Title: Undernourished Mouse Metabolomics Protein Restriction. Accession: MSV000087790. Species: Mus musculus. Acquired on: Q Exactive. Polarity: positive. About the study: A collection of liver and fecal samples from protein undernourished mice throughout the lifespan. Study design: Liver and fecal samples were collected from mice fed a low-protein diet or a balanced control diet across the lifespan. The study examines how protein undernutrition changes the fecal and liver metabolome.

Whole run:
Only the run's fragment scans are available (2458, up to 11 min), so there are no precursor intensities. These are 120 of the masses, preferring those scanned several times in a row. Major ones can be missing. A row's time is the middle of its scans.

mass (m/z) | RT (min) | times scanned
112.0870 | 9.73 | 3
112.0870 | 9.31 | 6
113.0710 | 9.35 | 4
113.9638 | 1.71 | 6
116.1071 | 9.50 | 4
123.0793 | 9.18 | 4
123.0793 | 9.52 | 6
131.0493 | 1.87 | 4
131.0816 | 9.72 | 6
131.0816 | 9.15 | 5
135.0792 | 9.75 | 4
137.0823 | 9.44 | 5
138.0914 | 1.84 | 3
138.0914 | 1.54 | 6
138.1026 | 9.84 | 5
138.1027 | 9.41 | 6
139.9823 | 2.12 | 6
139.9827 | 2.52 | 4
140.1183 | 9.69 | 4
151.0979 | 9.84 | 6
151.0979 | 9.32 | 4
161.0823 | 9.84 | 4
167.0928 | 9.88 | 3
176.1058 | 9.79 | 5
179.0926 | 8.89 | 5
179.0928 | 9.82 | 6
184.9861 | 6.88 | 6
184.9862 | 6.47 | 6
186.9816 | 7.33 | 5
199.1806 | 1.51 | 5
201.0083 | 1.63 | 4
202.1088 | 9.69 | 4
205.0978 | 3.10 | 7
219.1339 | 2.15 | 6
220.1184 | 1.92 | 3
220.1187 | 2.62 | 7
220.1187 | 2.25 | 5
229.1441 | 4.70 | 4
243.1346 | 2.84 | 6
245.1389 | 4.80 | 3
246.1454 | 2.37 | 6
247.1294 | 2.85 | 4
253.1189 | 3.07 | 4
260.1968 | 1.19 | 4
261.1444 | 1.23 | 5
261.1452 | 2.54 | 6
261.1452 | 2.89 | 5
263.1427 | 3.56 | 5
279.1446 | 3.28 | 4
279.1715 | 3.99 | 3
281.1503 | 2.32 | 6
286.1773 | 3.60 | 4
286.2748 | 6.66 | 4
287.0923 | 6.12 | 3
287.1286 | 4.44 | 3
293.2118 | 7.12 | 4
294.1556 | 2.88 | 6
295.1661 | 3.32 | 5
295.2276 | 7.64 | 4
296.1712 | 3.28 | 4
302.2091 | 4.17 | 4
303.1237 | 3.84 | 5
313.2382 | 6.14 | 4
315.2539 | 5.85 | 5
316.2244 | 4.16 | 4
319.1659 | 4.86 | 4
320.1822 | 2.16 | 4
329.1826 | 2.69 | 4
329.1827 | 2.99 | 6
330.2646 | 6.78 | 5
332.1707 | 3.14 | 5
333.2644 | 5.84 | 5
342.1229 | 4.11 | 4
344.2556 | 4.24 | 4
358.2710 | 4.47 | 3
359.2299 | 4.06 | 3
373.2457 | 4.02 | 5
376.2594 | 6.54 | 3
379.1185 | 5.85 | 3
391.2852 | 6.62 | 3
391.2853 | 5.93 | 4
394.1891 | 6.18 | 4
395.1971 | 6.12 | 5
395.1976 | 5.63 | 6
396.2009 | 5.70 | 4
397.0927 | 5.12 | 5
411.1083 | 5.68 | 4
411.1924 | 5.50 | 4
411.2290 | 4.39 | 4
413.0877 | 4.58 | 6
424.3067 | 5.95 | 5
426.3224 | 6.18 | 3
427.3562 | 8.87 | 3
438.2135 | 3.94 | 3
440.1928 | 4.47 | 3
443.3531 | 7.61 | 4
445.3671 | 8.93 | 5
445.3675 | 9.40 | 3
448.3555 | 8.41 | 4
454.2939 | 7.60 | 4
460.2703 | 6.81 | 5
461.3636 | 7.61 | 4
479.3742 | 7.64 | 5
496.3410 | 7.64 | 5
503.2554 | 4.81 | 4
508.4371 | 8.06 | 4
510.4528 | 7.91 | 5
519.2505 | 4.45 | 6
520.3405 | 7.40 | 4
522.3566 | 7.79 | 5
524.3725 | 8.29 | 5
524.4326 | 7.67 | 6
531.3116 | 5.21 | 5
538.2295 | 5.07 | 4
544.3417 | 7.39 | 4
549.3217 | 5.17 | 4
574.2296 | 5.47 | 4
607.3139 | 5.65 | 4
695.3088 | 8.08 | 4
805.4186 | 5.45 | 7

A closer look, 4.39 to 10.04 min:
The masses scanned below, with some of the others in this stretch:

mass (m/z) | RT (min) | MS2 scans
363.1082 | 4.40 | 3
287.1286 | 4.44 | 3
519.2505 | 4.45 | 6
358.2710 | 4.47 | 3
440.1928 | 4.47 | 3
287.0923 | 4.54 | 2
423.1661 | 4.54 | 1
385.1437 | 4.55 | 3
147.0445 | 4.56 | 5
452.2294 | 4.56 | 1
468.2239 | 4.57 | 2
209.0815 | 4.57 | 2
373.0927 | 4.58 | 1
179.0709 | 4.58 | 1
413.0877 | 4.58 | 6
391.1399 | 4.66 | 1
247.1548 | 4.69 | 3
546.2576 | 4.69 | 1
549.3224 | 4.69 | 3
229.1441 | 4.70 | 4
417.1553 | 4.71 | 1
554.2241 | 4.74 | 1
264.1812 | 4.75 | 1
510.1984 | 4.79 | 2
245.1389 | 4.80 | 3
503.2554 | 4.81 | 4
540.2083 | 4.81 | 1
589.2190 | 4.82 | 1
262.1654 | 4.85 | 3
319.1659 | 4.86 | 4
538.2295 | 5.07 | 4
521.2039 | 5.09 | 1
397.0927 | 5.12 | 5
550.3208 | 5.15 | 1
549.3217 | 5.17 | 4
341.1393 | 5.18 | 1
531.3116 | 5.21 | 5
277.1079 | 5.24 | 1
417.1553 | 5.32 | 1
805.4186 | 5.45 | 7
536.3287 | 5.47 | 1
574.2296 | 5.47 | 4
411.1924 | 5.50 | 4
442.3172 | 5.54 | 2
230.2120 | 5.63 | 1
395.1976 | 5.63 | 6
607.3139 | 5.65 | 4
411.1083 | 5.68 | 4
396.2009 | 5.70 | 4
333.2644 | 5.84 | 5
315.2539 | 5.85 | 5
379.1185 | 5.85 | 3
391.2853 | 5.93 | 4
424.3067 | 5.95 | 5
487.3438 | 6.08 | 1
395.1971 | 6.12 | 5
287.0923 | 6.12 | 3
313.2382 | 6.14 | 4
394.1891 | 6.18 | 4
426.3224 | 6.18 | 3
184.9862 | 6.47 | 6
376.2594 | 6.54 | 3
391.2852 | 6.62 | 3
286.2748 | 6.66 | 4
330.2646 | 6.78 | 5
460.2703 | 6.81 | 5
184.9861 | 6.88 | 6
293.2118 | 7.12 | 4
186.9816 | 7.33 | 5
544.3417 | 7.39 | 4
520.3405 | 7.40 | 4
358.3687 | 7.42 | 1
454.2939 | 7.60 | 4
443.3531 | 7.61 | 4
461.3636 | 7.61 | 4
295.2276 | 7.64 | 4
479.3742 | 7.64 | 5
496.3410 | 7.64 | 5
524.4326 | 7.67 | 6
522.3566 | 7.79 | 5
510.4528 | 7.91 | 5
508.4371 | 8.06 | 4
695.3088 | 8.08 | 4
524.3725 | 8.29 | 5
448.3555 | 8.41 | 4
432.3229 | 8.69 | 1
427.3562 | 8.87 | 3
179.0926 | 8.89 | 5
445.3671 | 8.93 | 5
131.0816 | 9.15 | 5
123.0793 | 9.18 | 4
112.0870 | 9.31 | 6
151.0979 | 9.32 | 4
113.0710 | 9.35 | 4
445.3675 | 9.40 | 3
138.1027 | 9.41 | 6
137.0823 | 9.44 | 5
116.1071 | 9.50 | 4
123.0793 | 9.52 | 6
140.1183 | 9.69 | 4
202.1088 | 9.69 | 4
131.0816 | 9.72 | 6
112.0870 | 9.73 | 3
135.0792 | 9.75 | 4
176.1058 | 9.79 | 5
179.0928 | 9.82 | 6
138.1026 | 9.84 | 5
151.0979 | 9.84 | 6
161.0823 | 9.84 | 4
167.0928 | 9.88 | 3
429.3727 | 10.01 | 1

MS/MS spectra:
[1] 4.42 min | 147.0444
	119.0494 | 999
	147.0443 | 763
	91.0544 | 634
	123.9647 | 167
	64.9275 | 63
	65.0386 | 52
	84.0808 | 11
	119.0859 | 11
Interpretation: The ion is C9H7O2+.
Peak formulas, by exact mass: 147.0443 = C9H7O2+ precursor; 119.0494 = C8H7O+ (CO lost); 91.0544 = C7H7+ (C2O2 lost); 65.0386 = C5H5+ (C4H2O2 lost)

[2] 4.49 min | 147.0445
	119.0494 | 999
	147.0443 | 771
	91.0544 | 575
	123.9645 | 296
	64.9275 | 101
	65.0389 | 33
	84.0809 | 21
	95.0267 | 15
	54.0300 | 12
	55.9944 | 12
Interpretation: The ion is C9H7O2+.
Peak formulas, by exact mass: 147.0443 = C9H7O2+ precursor; 119.0494 = C8H7O+ (CO lost); 91.0544 = C7H7+ (C2O2 lost)

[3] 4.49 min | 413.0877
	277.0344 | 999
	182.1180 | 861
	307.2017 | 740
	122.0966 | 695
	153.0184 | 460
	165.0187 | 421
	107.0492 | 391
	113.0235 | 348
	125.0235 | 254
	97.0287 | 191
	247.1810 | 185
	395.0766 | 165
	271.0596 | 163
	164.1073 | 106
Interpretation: Likely formula C21H16O9 ([M+H]+, ion C21H17O9+). This scan alone may not settle the call.
Peak formulas, by exact mass: 395.0766 = C21H15O8+ (H2O lost); 277.0344 = C13H9O7+; 271.0596 = C15H11O5+; 165.0187 = C8H5O4+; 153.0184 = C7H5O4+; 125.0235 = C6H5O3+; 113.0235 = C5H5O3+; 107.0492 = C7H7O+; 97.0287 = C5H5O2+

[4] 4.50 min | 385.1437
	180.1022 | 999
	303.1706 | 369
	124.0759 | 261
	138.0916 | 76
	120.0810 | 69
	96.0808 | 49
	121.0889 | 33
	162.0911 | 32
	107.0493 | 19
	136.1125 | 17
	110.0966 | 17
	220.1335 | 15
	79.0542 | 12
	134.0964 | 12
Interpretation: Candidate ion formulas, none certain: C17H25N2O6S+, score 0.56. Top candidate: [M+H]+ of C17H24N2O6S. Assuming C17H25N2O6S+: fragment formulas: 303.1706 C17H23N2O3+, 180.1022 C10H14NO2+, 138.0916 C8H12NO+, 124.0759 C7H10NO+, 120.0810 C8H10N+, 96.0808 C6H10N+. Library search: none.

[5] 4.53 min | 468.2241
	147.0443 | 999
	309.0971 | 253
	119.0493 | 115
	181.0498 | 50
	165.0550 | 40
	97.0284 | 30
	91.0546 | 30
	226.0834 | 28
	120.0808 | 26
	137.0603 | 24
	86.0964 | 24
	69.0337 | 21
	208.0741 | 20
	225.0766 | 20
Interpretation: Likely formula C23H30O9 ([M+NH4]+, ion C23H34NO9+).
Peak formulas, by exact mass: 309.0971 = C15H17O7+; 181.0498 = C9H9O4+; 165.0550 = C9H9O3+; 147.0443 = C9H7O2+; 119.0493 = C8H7O+

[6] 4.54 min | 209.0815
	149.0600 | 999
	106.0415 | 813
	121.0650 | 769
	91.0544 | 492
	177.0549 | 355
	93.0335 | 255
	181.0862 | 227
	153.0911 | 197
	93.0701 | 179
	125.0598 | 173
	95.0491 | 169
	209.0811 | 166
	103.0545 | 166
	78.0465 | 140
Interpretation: The ion is C11H13O4+.
Peak formulas, by exact mass: 209.0811 = C11H13O4+ precursor; 181.0862 = C10H13O3+ (CO lost); 177.0549 = C10H9O3+ (CH4O lost); 153.0911 = C9H13O2+ (C2O2 lost); 149.0600 = C9H9O2+ (C2H4O2 lost); 125.0598 = C7H9O2+ (C4H4O2 lost); 121.0650 = C8H9O+ (C3H4O3 lost); 106.0415 = C7H6O+•; 103.0545 = C8H7+; 95.0491 = C6H7O+; 93.0701 = C7H9+; 93.0335 = C6H5O+; 91.0544 = C7H7+; 78.0465 = C6H6+•

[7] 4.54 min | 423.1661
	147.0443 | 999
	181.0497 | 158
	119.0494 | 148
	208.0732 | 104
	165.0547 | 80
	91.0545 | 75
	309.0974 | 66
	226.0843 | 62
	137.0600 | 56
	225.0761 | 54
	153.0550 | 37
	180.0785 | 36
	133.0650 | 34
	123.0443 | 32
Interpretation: Likely formula C21H26O9 ([M+H]+, ion C21H27O9+).
Chance of each structure for C21H26O9 [M+H]+: O=C(C=Cc1ccc(O)cc1)OC1C(CO)OC(OC2CC=CCC2O)C(O)C1O (in silico), p=5%; O=C(C=Cc1ccc(O)cc1)OC1C(OC2CC=CCC2O)OC(CO)C(O)C1O, p=4%; O=C(C=Cc1ccc(O)cc1)OC1C(O)C(CO)OC(OC2CC=CCC2O)C1O (in silico), p=3%; not listed, p=88%
Peak formulas, by exact mass: 309.0974 = C15H17O7+; 225.0761 = C11H13O5+; 208.0732 = C11H12O4+•; 181.0497 = C9H9O4+; 165.0547 = C9H9O3+; 147.0443 = C9H7O2+; 137.0600 = C8H9O2+; 119.0494 = C8H7O+; 91.0545 = C7H7+

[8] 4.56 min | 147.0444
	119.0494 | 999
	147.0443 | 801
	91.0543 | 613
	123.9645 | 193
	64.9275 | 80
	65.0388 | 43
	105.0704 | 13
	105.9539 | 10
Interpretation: The ion is C9H7O2+. May be an in-source fragment.
Peak formulas, by exact mass: 147.0443 = C9H7O2+ precursor; 119.0494 = C8H7O+ (CO lost); 91.0543 = C7H7+ (C2O2 lost); 65.0388 = C5H5+ (C4H2O2 lost)

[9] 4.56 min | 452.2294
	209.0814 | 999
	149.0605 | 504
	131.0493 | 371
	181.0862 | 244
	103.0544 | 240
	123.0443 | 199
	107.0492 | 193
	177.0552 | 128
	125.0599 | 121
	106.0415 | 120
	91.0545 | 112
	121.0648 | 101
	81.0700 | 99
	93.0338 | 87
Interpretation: Likely formula C23H30O8 ([M+NH4]+, ion C23H34NO8+).
Chance of each structure for C23H30O8 [M+NH4]+: Myristicanol A, COc1cc(C(O)C(C)Oc2c(OC)cc(C=CCO)cc2OC)cc(OC)c1OC, p=19%; COc1cc(C(OC)C(C)Oc2c(OC)cc(C=CCO)cc2OC)cc(OC)c1O (in silico), p=13%; COCC=Cc1cc(OC)c(OC(CO)C(OC)c2cc(O)cc(OC)c2)c(OC)c1, p=4%; not listed, p=64%
Peak formulas, by exact mass: 209.0814 = C11H13O4+; 181.0862 = C10H13O3+; 177.0552 = C10H9O3+; 149.0605 = C9H9O2+; 131.0493 = C9H7O+; 125.0599 = C7H9O2+; 123.0443 = C7H7O2+; 121.0648 = C8H9O+; 107.0492 = C7H7O+; 106.0415 = C7H6O+•; 103.0544 = C8H7+; 93.0338 = C6H5O+; 91.0545 = C7H7+; 81.0700 = C6H9+

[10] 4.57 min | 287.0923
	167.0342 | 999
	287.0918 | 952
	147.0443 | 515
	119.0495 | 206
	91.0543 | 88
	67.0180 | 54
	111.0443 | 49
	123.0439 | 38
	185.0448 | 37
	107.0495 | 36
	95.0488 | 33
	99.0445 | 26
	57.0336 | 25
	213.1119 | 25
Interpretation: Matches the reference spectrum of Sakuranetin. Formula C16H14O5, ion [M+H]+, structure COc1cc(O)c2c(c1)OC(c1ccc(O)cc1)CC2=O.
Peak formulas, by exact mass: 287.0918 = C16H15O5+ precursor; 167.0342 = C8H7O4+; 147.0443 = C9H7O2+; 123.0439 = C7H7O2+; 119.0495 = C8H7O+; 111.0443 = C6H7O2+; 107.0495 = C7H7O+; 95.0488 = C6H7O+; 91.0543 = C7H7+ benzyl/tropylium; 67.0180 = C4H3O+

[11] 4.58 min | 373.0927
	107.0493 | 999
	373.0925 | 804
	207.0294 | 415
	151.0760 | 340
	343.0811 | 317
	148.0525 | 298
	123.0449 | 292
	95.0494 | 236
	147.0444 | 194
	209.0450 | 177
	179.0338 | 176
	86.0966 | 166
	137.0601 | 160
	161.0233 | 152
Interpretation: Losses from the precursor: CH2O to 343.0811. Low-mass fragments fit 151.0760 C9H11O2+, 123.0449 C7H7O2+, 107.0493 C7H7O+, 95.0494 C6H7O+, 86.0966 C5H12N+. Commonly read as 86.0966 (leucine or isoleucine immonium), though other structures fit. Candidate ion formulas, none certain: C11H21N2O10S+, score 0.22. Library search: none.

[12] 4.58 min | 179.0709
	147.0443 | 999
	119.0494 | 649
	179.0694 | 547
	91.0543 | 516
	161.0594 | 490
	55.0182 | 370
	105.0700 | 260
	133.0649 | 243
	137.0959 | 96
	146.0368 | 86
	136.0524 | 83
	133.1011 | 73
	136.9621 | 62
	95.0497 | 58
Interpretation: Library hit: Coniferyl aldehyde; C10H10O3; [M+H]+; COc1cc(C=CC=O)ccc1O.
Peak formulas, by exact mass: 179.0694 = C10H11O3+ precursor; 161.0594 = C10H9O2+ (H2O lost); 147.0443 = C9H7O2+ coumaroyl acylium; 133.0649 = C9H9O+ (CH2O2 lost); 119.0494 = C8H7O+ (C2H4O2 lost); 105.0700 = C8H9+ (C2H2O3 lost); 95.0497 = C6H7O+ (C4H4O2 lost); 91.0543 = C7H7+ benzyl/tropylium; 55.0182 = C3H3O+

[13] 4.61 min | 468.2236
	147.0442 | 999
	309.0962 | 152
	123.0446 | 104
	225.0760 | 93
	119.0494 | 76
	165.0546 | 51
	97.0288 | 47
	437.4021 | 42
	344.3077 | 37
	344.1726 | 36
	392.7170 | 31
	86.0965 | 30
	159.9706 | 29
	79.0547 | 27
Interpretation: Likely formula C23H30O9 ([M+NH4]+, ion C23H34NO9+).
Peak formulas, by exact mass: 309.0962 = C15H17O7+; 225.0760 = C11H13O5+; 165.0546 = C9H9O3+; 147.0442 = C9H7O2+; 123.0446 = C7H7O2+; 119.0494 = C8H7O+; 97.0288 = C5H5O2+

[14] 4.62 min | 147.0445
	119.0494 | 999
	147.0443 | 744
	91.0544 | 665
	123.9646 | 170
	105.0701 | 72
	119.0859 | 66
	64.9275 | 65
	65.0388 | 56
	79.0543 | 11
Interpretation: The ion is C9H7O2+. May be an in-source fragment.
Peak formulas, by exact mass: 147.0443 = C9H7O2+ precursor; 119.0494 = C8H7O+ (CO lost); 91.0544 = C7H7+ (C2O2 lost); 65.0388 = C5H5+ (C4H2O2 lost)

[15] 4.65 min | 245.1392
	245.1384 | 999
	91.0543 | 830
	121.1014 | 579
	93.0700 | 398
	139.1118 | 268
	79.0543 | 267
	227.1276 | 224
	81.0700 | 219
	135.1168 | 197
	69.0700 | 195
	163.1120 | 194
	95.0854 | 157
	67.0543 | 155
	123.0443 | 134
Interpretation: Likely formula C12H20O5 ([M+H]+, ion C12H21O5+).
Chance of each structure for C12H20O5 [M+H]+: Pandangolide 1a, CC1CCCCCC(O)C(=O)C(O)CC(=O)O1, p=9%; 6-[5-(carboxymethyl)oxolan-2-yl]hexanoic acid, O=C(O)CCCCCC1CCC(CC(=O)O)O1, p=5%; O=C(O)CCCCCCCC1OC(=O)CC1O, p=3%; not listed, p=83%
Peak formulas, by exact mass: 245.1384 = C12H21O5+ precursor; 227.1276 = C12H19O4+ (H2O lost); 163.1120 = C11H15O+; 139.1118 = C9H15O+; 135.1168 = C10H15+; 123.0443 = C7H7O2+; 121.1014 = C9H13+; 95.0854 = C7H11+; 93.0700 = C7H9+; 91.0543 = C7H7+; 81.0700 = C6H9+; 79.0543 = C6H7+; 69.0700 = C5H9+; 67.0543 = C5H7+

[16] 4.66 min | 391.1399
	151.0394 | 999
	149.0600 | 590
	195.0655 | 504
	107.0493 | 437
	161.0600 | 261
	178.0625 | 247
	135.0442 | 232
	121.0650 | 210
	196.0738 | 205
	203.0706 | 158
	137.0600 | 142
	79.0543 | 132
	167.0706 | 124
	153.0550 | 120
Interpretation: Likely formula C20H22O8 ([M+H]+, ion C20H23O8+).
Peak formulas, by exact mass: 203.0706 = C12H11O3+; 196.0738 = C10H12O4+•; 195.0655 = C10H11O4+; 178.0625 = C10H10O3+•; 167.0706 = C9H11O3+; 161.0600 = C10H9O2+; 153.0550 = C8H9O3+; 151.0394 = C8H7O3+; 149.0600 = C9H9O2+; 137.0600 = C8H9O2+; 135.0442 = C8H7O2+; 121.0650 = C8H9O+; 107.0493 = C7H7O+; 79.0543 = C6H7+

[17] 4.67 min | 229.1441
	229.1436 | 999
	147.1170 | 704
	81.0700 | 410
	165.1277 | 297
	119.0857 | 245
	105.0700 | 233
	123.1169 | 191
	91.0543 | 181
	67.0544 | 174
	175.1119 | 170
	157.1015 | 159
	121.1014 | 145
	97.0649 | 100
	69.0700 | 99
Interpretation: FA 12:2;O2, C12H20O4, [M+H]+ (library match).
Peak formulas, by exact mass: 229.1436 = C12H21O4+ precursor; 175.1119 = C12H15O+ (3 H2O lost); 165.1277 = C11H17O+ (CH2O2 + H2O lost); 157.1015 = C12H13+; 147.1170 = C11H15+; 123.1169 = C9H15+; 121.1014 = C9H13+; 119.0857 = C9H11+; 105.0700 = C8H9+; 97.0649 = C6H9O+; 91.0543 = C7H7+; 81.0700 = C6H9+; 69.0700 = C5H9+; 67.0544 = C5H7+

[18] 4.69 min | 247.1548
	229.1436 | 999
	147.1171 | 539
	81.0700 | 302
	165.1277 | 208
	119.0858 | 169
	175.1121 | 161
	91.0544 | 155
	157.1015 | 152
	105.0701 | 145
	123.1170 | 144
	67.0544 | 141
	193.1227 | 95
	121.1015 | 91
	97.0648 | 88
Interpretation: Likely formula C12H22O5 ([M+H]+, ion C12H23O5+).
Chance of each structure for C12H22O5 [M+H]+: 3-hydroxydodecanedioic acid, O=C(O)CCCCCCCCC(O)CC(=O)O, p=43%; 6-hydroxydodecanedioic acid, O=C(O)CCCCCC(O)CCCCC(=O)O, p=8%; 5-hydroxydodecanedioic acid, O=C(O)CCCCCCC(O)CCCC(=O)O, p=5%; not listed, p=44%
Peak formulas, by exact mass: 229.1436 = C12H21O4+ (H2O lost); 193.1227 = C12H17O2+ (3 H2O lost); 175.1121 = C12H15O+; 165.1277 = C11H17O+; 157.1015 = C12H13+; 147.1171 = C11H15+; 123.1170 = C9H15+; 121.1015 = C9H13+; 119.0858 = C9H11+; 105.0701 = C8H9+; 97.0648 = C6H9O+; 91.0544 = C7H7+; 81.0700 = C6H9+; 67.0544 = C5H7+

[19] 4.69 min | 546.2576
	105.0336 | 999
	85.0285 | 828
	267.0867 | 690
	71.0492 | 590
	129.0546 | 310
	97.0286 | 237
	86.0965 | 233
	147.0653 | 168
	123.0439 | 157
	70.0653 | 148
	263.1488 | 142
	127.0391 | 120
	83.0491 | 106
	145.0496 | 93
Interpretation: The ion is C25H40NO12+.
Peak formulas, by exact mass: 267.0867 = C13H15O6+; 263.1488 = C12H23O6+; 147.0653 = C6H11O4+; 145.0496 = C6H9O4+; 129.0546 = C6H9O3+; 127.0391 = C6H7O3+; 123.0439 = C7H7O2+; 105.0336 = C7H5O+; 97.0286 = C5H5O2+; 85.0285 = C4H5O2+; 83.0491 = C5H7O+; 71.0492 = C4H7O+

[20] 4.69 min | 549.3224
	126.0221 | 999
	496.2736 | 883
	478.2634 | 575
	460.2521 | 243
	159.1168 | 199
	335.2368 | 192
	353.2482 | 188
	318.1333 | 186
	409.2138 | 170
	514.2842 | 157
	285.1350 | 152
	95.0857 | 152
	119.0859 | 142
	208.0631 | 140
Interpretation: Likely formula C26H45NO8S ([M+NH4]+, ion C26H49N2O8S+). Likely class: Steroids and steroid derivatives.
Chance of each structure for C26H45NO8S [M+NH4]+: CC(CCC(=O)NCCS(=O)(=O)O)C1CCC2(O)C3C(O)CC4CC(O)CC(O)C4(C)C3CCC12C, p=7%; CC(CCC(=O)NCCS(=O)(=O)O)C1CCC2C3C(O)CC4C(O)C(O)CCC4(C)C3CC(O)C12C, p=4%; not listed, p=89%
Peak formulas, by exact mass: 514.2842 = C26H44NO7S+ (H2O + NH3 lost); 496.2736 = C26H42NO6S+ (2 H2O + NH3 lost); 478.2634 = C26H40NO5S+; 460.2521 = C26H38NO4S+; 285.1350 = C14H21O6+; 159.1168 = C12H15+; 126.0221 = C2H8NO3S+; 119.0859 = C9H11+; 95.0857 = C7H11+

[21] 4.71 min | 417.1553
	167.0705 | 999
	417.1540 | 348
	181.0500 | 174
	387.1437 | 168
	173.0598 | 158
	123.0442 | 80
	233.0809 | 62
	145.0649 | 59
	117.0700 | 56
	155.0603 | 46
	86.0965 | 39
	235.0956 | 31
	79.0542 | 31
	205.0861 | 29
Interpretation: The ion is C22H25O8+. Likely class: Furanoid lignans.
Chance of each structure for C22H26O9 [M+H-H2O]+: Ciwujiatone, COc1cc(C(=O)C2COC(c3cc(OC)c(O)c(OC)c3)C2CO)cc(OC)c1O, p=34%; not listed, p=66%
Peak formulas, by exact mass: 417.1540 = C22H25O8+ precursor; 387.1437 = C21H23O7+ (CH2O lost); 233.0809 = C13H13O4+; 181.0500 = C9H9O4+; 173.0598 = C11H9O2+; 167.0705 = C9H11O3+; 145.0649 = C10H9O+; 123.0442 = C7H7O2+; 117.0700 = C9H9+

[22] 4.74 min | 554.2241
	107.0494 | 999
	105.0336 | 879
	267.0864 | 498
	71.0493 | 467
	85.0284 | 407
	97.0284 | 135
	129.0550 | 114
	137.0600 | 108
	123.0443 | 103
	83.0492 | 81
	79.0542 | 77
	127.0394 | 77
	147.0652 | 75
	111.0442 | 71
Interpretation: Likely formula C26H32O12 ([M+NH4]+, ion C26H36NO12+).
Peak formulas, by exact mass: 267.0864 = C13H15O6+; 147.0652 = C6H11O4+; 137.0600 = C8H9O2+; 129.0550 = C6H9O3+; 127.0394 = C6H7O3+; 123.0443 = C7H7O2+; 111.0442 = C6H7O2+; 107.0494 = C7H7O+; 105.0336 = C7H5O+; 97.0284 = C5H5O2+; 85.0284 = C4H5O2+; 83.0492 = C5H7O+; 79.0542 = C6H7+; 71.0493 = C4H7O+

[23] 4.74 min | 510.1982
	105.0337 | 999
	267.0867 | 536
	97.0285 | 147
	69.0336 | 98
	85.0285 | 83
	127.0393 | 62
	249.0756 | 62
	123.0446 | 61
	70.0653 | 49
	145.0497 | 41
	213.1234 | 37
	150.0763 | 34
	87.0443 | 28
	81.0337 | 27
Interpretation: Likely formula C24H28O11 ([M+NH4]+, ion C24H32NO11+).
Peak formulas, by exact mass: 267.0867 = C13H15O6+; 249.0756 = C13H13O5+; 145.0497 = C6H9O4+; 127.0393 = C6H7O3+; 123.0446 = C7H7O2+; 105.0337 = C7H5O+; 97.0285 = C5H5O2+; 85.0285 = C4H5O2+; 69.0336 = C4H5O+

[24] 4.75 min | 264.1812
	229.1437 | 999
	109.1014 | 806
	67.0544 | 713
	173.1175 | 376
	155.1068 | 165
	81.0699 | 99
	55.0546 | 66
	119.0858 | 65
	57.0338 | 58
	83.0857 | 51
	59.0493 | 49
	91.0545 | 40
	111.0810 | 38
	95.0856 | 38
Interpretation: Elutes with scan 18, and the two masses fit one molecule, C12H22O5, as [M+H]+ there and [M+NH4]+ here. Tentatively the lipid MG 9:1;O (C12H22O5, [M+NH4]+).
Peak formulas, by exact mass: 229.1437 = C12H21O4+ (H2O + NH3 lost); 173.1175 = C9H17O3+ (C3H9NO2 lost); 155.1068 = C9H15O2+; 119.0858 = C9H11+; 109.1014 = C8H13+; 83.0857 = C6H11+; 81.0699 = C6H9+; 67.0544 = C5H7+; 59.0493 = C3H7O+; 57.0338 = C3H5O+; 55.0546 = C4H7+

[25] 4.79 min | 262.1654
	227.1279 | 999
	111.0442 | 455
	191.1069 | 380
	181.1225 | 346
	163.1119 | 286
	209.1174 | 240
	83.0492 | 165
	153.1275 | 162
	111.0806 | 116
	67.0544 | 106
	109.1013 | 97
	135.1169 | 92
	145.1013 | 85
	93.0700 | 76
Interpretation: Elutes with scan 15, and together they fit one molecule, C12H20O5, as [M+H]+ there and [M+NH4]+ here. Putatively 4-Oxododecanedioic acid (C12H20O5, [M+NH4]+): O=C(O)CCCCCCCC(=O)CCC(=O)O Shorthand FA 12:2;O3.
Peak formulas, by exact mass: 227.1279 = C12H19O4+ (H2O + NH3 lost); 209.1174 = C12H17O3+ (2 H2O + NH3 lost); 191.1069 = C12H15O2+; 181.1225 = C11H17O2+; 163.1119 = C11H15O+; 153.1275 = C10H17O+; 145.1013 = C11H13+; 135.1169 = C10H15+; 111.0806 = C7H11O+; 111.0442 = C6H7O2+; 109.1013 = C8H13+; 93.0700 = C7H9+; 83.0492 = C5H7O+

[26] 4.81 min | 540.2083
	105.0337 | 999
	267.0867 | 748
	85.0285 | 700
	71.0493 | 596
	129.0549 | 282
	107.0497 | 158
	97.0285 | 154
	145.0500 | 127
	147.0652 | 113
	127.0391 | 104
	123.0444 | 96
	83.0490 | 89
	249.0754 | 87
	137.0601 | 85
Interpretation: Likely formula C25H30O12 ([M+NH4]+, ion C25H34NO12+). Likely class: Organooxygen compounds.
Peak formulas, by exact mass: 267.0867 = C13H15O6+; 249.0754 = C13H13O5+; 147.0652 = C6H11O4+; 145.0500 = C6H9O4+; 137.0601 = C8H9O2+; 129.0549 = C6H9O3+; 127.0391 = C6H7O3+; 123.0444 = C7H7O2+; 107.0497 = C7H7O+; 105.0337 = C7H5O+; 97.0285 = C5H5O2+; 85.0285 = C4H5O2+; 83.0490 = C5H7O+; 71.0493 = C4H7O+

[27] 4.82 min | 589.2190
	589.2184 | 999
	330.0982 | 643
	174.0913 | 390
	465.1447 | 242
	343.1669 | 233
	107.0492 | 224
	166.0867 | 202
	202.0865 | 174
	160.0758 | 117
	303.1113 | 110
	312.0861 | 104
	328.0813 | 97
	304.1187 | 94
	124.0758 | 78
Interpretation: Candidate ion formulas, none certain: C32H33N2O9+, score 0.65. Top candidate: [M+H]+ of C32H32N2O9. Assuming C32H33N2O9+: assigned ions: 343.1669 C19H23N2O4+, 330.0982 C17H16NO6+, 328.0813 C17H14NO6+, 312.0861 C17H14NO5+, 304.1187 C16H18NO5+, 202.0865 C12H12NO2+, 174.0913 C11H12NO+, 166.0867 C9H12NO2+, 160.0758 C10H10NO+, 124.0758 C7H10NO+, 107.0492 C7H7O+. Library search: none.

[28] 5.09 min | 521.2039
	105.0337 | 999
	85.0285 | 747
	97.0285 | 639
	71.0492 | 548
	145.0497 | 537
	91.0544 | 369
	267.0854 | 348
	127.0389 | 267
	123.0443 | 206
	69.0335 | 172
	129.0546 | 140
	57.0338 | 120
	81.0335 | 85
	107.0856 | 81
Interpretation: Likely formula C26H32O11 ([M+H]+, ion C26H33O11+).
Peak formulas, by exact mass: 267.0854 = C13H15O6+; 145.0497 = C6H9O4+; 129.0546 = C6H9O3+; 127.0389 = C6H7O3+; 123.0443 = C7H7O2+; 107.0856 = C8H11+; 105.0337 = C7H5O+; 97.0285 = C5H5O2+; 91.0544 = C7H7+; 85.0285 = C4H5O2+; 81.0335 = C5H5O+; 71.0492 = C4H7O+; 69.0335 = C4H5O+; 57.0338 = C3H5O+

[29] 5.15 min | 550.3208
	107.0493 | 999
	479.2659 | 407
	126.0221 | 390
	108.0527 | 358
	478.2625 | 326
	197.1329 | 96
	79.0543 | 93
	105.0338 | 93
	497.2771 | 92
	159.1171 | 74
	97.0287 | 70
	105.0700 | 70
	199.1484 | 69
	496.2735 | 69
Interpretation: Low-mass fragments fit 159.1171 C12H15+, 107.0493 C7H7O+, 105.0700 C8H9+, 97.0287 C5H5O2+, 79.0543 C6H7+. No confident formula. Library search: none.

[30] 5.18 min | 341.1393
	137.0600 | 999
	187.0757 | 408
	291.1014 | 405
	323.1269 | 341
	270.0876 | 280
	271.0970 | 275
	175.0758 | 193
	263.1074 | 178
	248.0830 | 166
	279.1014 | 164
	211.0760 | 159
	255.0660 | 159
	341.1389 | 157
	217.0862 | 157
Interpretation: The ion is C20H21O5+.
Peak formulas, by exact mass: 341.1389 = C20H21O5+ precursor; 323.1269 = C20H19O4+ (H2O lost); 291.1014 = C19H15O3+; 279.1014 = C18H15O3+ (C2H6O2 lost); 271.0970 = C16H15O4+ (C4H6O lost); 263.1074 = C18H15O2+ (C2H6O3 lost); 255.0660 = C15H11O4+ (C5H10O lost); 248.0830 = C17H12O2+•; 217.0862 = C13H13O3+; 211.0760 = C14H11O2+; 187.0757 = C12H11O2+; 175.0758 = C11H11O2+; 137.0600 = C8H9O2+

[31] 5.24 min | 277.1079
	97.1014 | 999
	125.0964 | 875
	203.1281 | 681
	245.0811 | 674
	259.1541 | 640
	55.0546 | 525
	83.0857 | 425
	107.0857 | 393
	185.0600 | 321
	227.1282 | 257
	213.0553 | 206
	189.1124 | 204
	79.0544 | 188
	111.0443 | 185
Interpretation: Tentative composition C15H17O5+.
Peak formulas, by exact mass: 245.0811 = C14H13O4+ (CH4O lost); 213.0553 = C13H9O3+; 185.0600 = C12H9O2+ (C3H8O3 lost); 125.0964 = C8H13O+; 111.0443 = C6H7O2+; 107.0857 = C8H11+; 97.1014 = C7H13+; 83.0857 = C6H11+; 79.0544 = C6H7+; 55.0546 = C4H7+

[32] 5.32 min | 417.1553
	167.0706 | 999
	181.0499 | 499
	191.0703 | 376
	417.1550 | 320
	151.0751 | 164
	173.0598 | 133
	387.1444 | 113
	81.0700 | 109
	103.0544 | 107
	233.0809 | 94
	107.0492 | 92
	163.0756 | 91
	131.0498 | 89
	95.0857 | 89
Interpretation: The ion is C22H25O8+.
Peak formulas, by exact mass: 417.1550 = C22H25O8+ precursor; 387.1444 = C21H23O7+ (CH2O lost); 233.0809 = C13H13O4+; 191.0703 = C11H11O3+; 181.0499 = C9H9O4+; 173.0598 = C11H9O2+; 167.0706 = C9H11O3+; 163.0756 = C10H11O2+; 151.0751 = C9H11O2+; 131.0498 = C9H7O+; 107.0492 = C7H7O+; 103.0544 = C8H7+; 95.0857 = C7H11+; 81.0700 = C6H9+

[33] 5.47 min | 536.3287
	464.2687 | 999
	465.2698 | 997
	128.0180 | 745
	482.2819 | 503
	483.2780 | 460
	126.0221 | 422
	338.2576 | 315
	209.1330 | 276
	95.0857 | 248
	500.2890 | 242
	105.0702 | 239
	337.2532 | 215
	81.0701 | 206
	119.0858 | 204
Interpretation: Low-mass fragments fit 119.0858 C9H11+, 105.0702 C8H9+, 95.0857 C7H11+, 81.0701 C6H9+. No confident formula. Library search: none.

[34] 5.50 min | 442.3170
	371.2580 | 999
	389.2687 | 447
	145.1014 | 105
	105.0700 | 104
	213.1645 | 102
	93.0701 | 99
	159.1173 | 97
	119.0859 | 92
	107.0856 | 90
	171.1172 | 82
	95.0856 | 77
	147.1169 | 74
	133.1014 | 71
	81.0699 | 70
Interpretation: The ion is C24H44NO6+.
Peak formulas, by exact mass: 389.2687 = C24H37O4+ (2 H2O + NH3 lost); 371.2580 = C24H35O3+; 213.1645 = C16H21+; 171.1172 = C13H15+; 159.1173 = C12H15+; 147.1169 = C11H15+; 145.1014 = C11H13+; 133.1014 = C10H13+; 119.0859 = C9H11+; 107.0856 = C8H11+; 105.0700 = C8H9+; 95.0856 = C7H11+; 93.0701 = C7H9+; 81.0699 = C6H9+

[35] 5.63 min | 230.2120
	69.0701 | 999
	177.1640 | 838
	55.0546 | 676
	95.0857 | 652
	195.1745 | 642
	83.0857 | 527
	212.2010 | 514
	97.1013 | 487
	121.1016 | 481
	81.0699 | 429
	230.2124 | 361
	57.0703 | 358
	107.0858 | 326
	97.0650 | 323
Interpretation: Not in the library, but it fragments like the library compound (CCCC(C)CC(CN)CC(=O)O) offset by +42.0470 = +C3H6. Formula C13H27NO2, [M+H]+. The formula is firmer than the structure.
Peak formulas, by exact mass: 230.2124 = C13H28NO2+ precursor; 212.2010 = C13H26NO+ (H2O lost); 195.1745 = C13H23O+ (H2O + NH3 lost); 177.1640 = C13H21+ (2 H2O + NH3 lost); 121.1016 = C9H13+; 107.0858 = C8H11+; 97.1013 = C7H13+; 97.0650 = C6H9O+; 95.0857 = C7H11+; 83.0857 = C6H11+; 81.0699 = C6H9+; 69.0701 = C5H9+; 57.0703 = C4H9+; 55.0546 = C4H7+

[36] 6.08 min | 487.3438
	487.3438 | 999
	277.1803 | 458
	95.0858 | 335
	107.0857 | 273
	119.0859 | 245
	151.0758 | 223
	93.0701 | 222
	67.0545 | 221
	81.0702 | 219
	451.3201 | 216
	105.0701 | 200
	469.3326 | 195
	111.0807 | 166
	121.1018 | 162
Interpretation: The ion is C30H47O5+.
Peak formulas, by exact mass: 487.3438 = C30H47O5+ precursor; 469.3326 = C30H45O4+ (H2O lost); 451.3201 = C30H43O3+ (2 H2O lost); 277.1803 = C17H25O3+; 151.0758 = C9H11O2+; 121.1018 = C9H13+; 119.0859 = C9H11+; 111.0807 = C7H11O+; 107.0857 = C8H11+; 105.0701 = C8H9+; 95.0858 = C7H11+; 93.0701 = C7H9+; 81.0702 = C6H9+; 67.0545 = C5H7+

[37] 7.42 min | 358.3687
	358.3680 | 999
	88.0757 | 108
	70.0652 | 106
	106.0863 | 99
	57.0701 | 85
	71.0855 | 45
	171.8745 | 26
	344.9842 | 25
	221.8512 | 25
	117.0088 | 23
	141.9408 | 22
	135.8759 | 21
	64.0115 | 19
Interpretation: The ion is C22H48NO2+.
Peak formulas, by exact mass: 358.3680 = C22H48NO2+ precursor; 71.0855 = C5H11+; 57.0701 = C4H9+

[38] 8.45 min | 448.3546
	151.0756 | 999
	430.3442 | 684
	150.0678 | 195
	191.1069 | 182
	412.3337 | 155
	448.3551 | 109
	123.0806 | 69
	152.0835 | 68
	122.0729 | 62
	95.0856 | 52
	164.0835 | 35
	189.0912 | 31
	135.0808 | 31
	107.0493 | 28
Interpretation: Level 4: C26H45N3O3 | [M+H]+.
Peak formulas, by exact mass: 448.3551 = C26H46N3O3+ precursor; 430.3442 = C26H44N3O2+ (H2O lost); 412.3337 = C26H42N3O+ (2 H2O lost); 191.1069 = C12H15O2+; 151.0756 = C9H11O2+; 150.0678 = C9H10O2+•; 123.0806 = C8H11O+; 95.0856 = C7H11+

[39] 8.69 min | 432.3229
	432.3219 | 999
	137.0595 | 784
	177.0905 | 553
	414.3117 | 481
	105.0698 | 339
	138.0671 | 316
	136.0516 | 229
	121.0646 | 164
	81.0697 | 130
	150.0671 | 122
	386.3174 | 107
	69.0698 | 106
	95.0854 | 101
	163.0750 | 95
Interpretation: C25H42N3O3+ fits the precursor's mass; [M+H]+ of C25H41N3O3. Structure not assigned.
Peak formulas, by exact mass: 432.3219 = C25H42N3O3+ precursor; 414.3117 = C25H40N3O2+ (H2O lost); 386.3174 = C24H40N3O+ (CH2O2 lost); 177.0905 = C11H13O2+; 163.0750 = C10H11O2+; 150.0671 = C7H8N3O+; 138.0671 = C6H8N3O+; 137.0595 = C8H9O2+; 136.0516 = C6H6N3O+; 121.0646 = C8H9O+; 105.0698 = C8H9+; 95.0854 = C7H11+; 81.0697 = C6H9+; 69.0698 = C5H9+

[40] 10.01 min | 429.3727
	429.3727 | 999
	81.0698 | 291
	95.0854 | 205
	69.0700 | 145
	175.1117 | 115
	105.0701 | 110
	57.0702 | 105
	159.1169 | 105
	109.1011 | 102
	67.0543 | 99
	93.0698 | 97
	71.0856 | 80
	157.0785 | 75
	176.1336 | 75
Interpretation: The ion is C29H49O2+. This scan alone may not settle the call.
Peak formulas, by exact mass: 429.3727 = C29H49O2+ precursor; 175.1117 = C12H15O+; 159.1169 = C12H15+; 109.1011 = C8H13+; 105.0701 = C8H9+; 95.0854 = C7H11+; 93.0698 = C7H9+; 81.0698 = C6H9+; 71.0856 = C5H11+; 69.0700 = C5H9+; 67.0543 = C5H7+; 57.0702 = C4H9+

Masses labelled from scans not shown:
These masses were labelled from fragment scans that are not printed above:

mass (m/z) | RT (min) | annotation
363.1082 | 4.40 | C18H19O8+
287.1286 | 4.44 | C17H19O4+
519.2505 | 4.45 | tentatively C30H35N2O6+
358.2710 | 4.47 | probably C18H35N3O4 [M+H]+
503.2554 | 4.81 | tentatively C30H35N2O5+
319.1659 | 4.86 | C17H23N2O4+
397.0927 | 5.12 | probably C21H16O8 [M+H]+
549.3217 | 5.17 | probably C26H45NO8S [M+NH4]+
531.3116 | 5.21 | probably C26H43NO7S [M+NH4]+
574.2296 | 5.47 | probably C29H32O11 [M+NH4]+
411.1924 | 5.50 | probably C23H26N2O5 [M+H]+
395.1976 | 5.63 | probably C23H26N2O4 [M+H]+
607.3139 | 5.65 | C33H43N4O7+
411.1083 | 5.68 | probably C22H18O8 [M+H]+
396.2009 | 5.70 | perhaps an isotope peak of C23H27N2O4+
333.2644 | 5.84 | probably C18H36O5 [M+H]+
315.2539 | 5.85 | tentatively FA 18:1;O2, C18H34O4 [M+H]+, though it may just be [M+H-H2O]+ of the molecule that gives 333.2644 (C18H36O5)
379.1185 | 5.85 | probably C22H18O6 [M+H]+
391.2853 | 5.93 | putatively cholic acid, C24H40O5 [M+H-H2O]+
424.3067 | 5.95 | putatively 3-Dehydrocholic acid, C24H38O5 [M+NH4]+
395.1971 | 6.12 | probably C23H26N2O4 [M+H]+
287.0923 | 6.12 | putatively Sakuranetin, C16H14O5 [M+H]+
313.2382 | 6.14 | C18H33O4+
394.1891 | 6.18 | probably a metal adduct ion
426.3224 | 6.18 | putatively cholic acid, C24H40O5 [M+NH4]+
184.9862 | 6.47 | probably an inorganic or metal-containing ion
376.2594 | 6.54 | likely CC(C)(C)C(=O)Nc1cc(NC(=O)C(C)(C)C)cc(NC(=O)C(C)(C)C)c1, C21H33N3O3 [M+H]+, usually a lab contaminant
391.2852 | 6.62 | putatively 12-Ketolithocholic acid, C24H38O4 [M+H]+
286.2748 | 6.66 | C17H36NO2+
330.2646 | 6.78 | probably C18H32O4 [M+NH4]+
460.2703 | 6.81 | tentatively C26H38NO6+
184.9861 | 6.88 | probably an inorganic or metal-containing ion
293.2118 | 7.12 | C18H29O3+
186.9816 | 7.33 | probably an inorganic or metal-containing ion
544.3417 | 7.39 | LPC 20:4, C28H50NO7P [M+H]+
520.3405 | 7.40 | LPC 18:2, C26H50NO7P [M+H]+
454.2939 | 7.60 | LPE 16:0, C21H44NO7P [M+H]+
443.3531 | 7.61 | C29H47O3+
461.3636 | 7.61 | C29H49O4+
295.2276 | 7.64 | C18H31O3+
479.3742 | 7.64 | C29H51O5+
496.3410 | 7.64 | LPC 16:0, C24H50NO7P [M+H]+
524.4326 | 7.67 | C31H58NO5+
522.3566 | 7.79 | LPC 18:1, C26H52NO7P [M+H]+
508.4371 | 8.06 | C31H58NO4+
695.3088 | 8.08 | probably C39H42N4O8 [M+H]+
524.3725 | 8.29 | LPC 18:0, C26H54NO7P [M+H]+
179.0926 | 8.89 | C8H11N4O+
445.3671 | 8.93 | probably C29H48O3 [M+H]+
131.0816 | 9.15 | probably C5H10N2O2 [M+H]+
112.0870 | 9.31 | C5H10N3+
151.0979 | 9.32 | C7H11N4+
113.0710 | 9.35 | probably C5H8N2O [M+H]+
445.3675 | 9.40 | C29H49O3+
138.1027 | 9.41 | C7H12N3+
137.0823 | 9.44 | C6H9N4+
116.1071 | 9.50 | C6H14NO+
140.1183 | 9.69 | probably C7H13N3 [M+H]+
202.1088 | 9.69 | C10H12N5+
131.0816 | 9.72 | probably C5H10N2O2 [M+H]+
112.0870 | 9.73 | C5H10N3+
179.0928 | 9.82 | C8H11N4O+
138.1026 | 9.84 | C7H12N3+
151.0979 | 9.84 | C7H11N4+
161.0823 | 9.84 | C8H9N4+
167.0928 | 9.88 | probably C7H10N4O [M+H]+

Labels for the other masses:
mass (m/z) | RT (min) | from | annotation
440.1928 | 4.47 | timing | probably [M+NH4]+ of the molecule that gives 423.1661 (C21H26O9)
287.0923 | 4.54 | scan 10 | putatively Sakuranetin, C16H14O5 [M+H]+
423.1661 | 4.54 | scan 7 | probably C21H26O9 [M+H]+
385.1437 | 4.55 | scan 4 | unknown
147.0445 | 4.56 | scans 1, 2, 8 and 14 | C9H7O2+
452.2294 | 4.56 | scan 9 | probably C23H30O8 [M+NH4]+
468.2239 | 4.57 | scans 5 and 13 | probably C23H30O9 [M+NH4]+
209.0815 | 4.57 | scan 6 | C11H13O4+
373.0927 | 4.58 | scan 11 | unknown
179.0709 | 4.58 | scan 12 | putatively Coniferyl aldehyde, C10H10O3 [M+H]+
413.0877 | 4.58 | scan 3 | probably C21H16O9 [M+H]+
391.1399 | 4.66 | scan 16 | probably C20H22O8 [M+H]+
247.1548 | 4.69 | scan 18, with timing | probably [M+H]+ of the molecule that gives 264.1812 (tentatively MG 9:1;O)
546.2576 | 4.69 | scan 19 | C25H40NO12+
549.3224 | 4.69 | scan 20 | probably C26H45NO8S [M+NH4]+
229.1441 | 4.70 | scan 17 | putatively FA 12:2;O2, C12H20O4 [M+H]+
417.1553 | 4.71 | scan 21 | C22H25O8+
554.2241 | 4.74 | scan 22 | probably C26H32O12 [M+NH4]+
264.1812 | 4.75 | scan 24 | tentatively MG 9:1;O, C12H22O5 [M+NH4]+
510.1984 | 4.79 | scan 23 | probably C24H28O11 [M+NH4]+
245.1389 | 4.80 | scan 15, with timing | probably [M+H]+ of the molecule that gives 262.1654 (putatively 4-Oxododecanedioic acid)
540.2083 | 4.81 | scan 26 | probably C25H30O12 [M+NH4]+
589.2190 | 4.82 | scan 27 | unknown
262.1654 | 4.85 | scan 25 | putatively 4-Oxododecanedioic acid, C12H20O5 [M+NH4]+
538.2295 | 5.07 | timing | probably [M+NH4]+ of the molecule that gives 521.2039 (C26H32O11)
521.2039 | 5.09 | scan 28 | probably C26H32O11 [M+H]+
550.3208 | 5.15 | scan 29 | unknown
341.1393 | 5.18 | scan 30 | C20H21O5+
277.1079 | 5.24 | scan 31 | tentatively C15H17O5+
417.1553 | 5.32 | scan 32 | C22H25O8+
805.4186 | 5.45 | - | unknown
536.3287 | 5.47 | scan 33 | unknown
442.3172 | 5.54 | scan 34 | C24H44NO6+
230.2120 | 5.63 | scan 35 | probably C13H27NO2 [M+H]+
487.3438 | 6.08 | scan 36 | C30H47O5+
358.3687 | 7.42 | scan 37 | C22H48NO2+
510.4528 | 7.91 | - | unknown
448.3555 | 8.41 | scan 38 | probably C26H45N3O3 [M+H]+
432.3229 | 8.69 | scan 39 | probably C25H41N3O3 [M+H]+
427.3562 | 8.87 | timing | probably [M+H-H2O]+ of the molecule that gives 445.3671 (C29H48O3)
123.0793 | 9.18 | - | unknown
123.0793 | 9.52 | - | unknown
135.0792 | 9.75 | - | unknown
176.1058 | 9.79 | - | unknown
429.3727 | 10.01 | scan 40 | probably C29H49O2+

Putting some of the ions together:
- At 4.54 min, 2 masses probably come from one molecule, C21H26O9: 423.1661 [M+H]+ and 440.1928 [M+NH4]+.
- At 4.75 min, 2 masses probably come from one molecule, tentatively MG 9:1;O (C12H22O5): 264.1812 [M+NH4]+ and 247.1548 [M+H]+.
- At 4.85 min, 2 masses probably come from one molecule, putatively 4-Oxododecanedioic acid (C12H20O5): 262.1654 [M+NH4]+ and 245.1389 [M+H]+.
- At 5.09 min, 2 masses probably come from one molecule, C26H32O11: 521.2039 [M+H]+ and 538.2295 [M+NH4]+.
- At 8.93 min, 2 masses probably come from one molecule, C29H48O3: 445.3671 [M+H]+ and 427.3562 [M+H-H2O]+.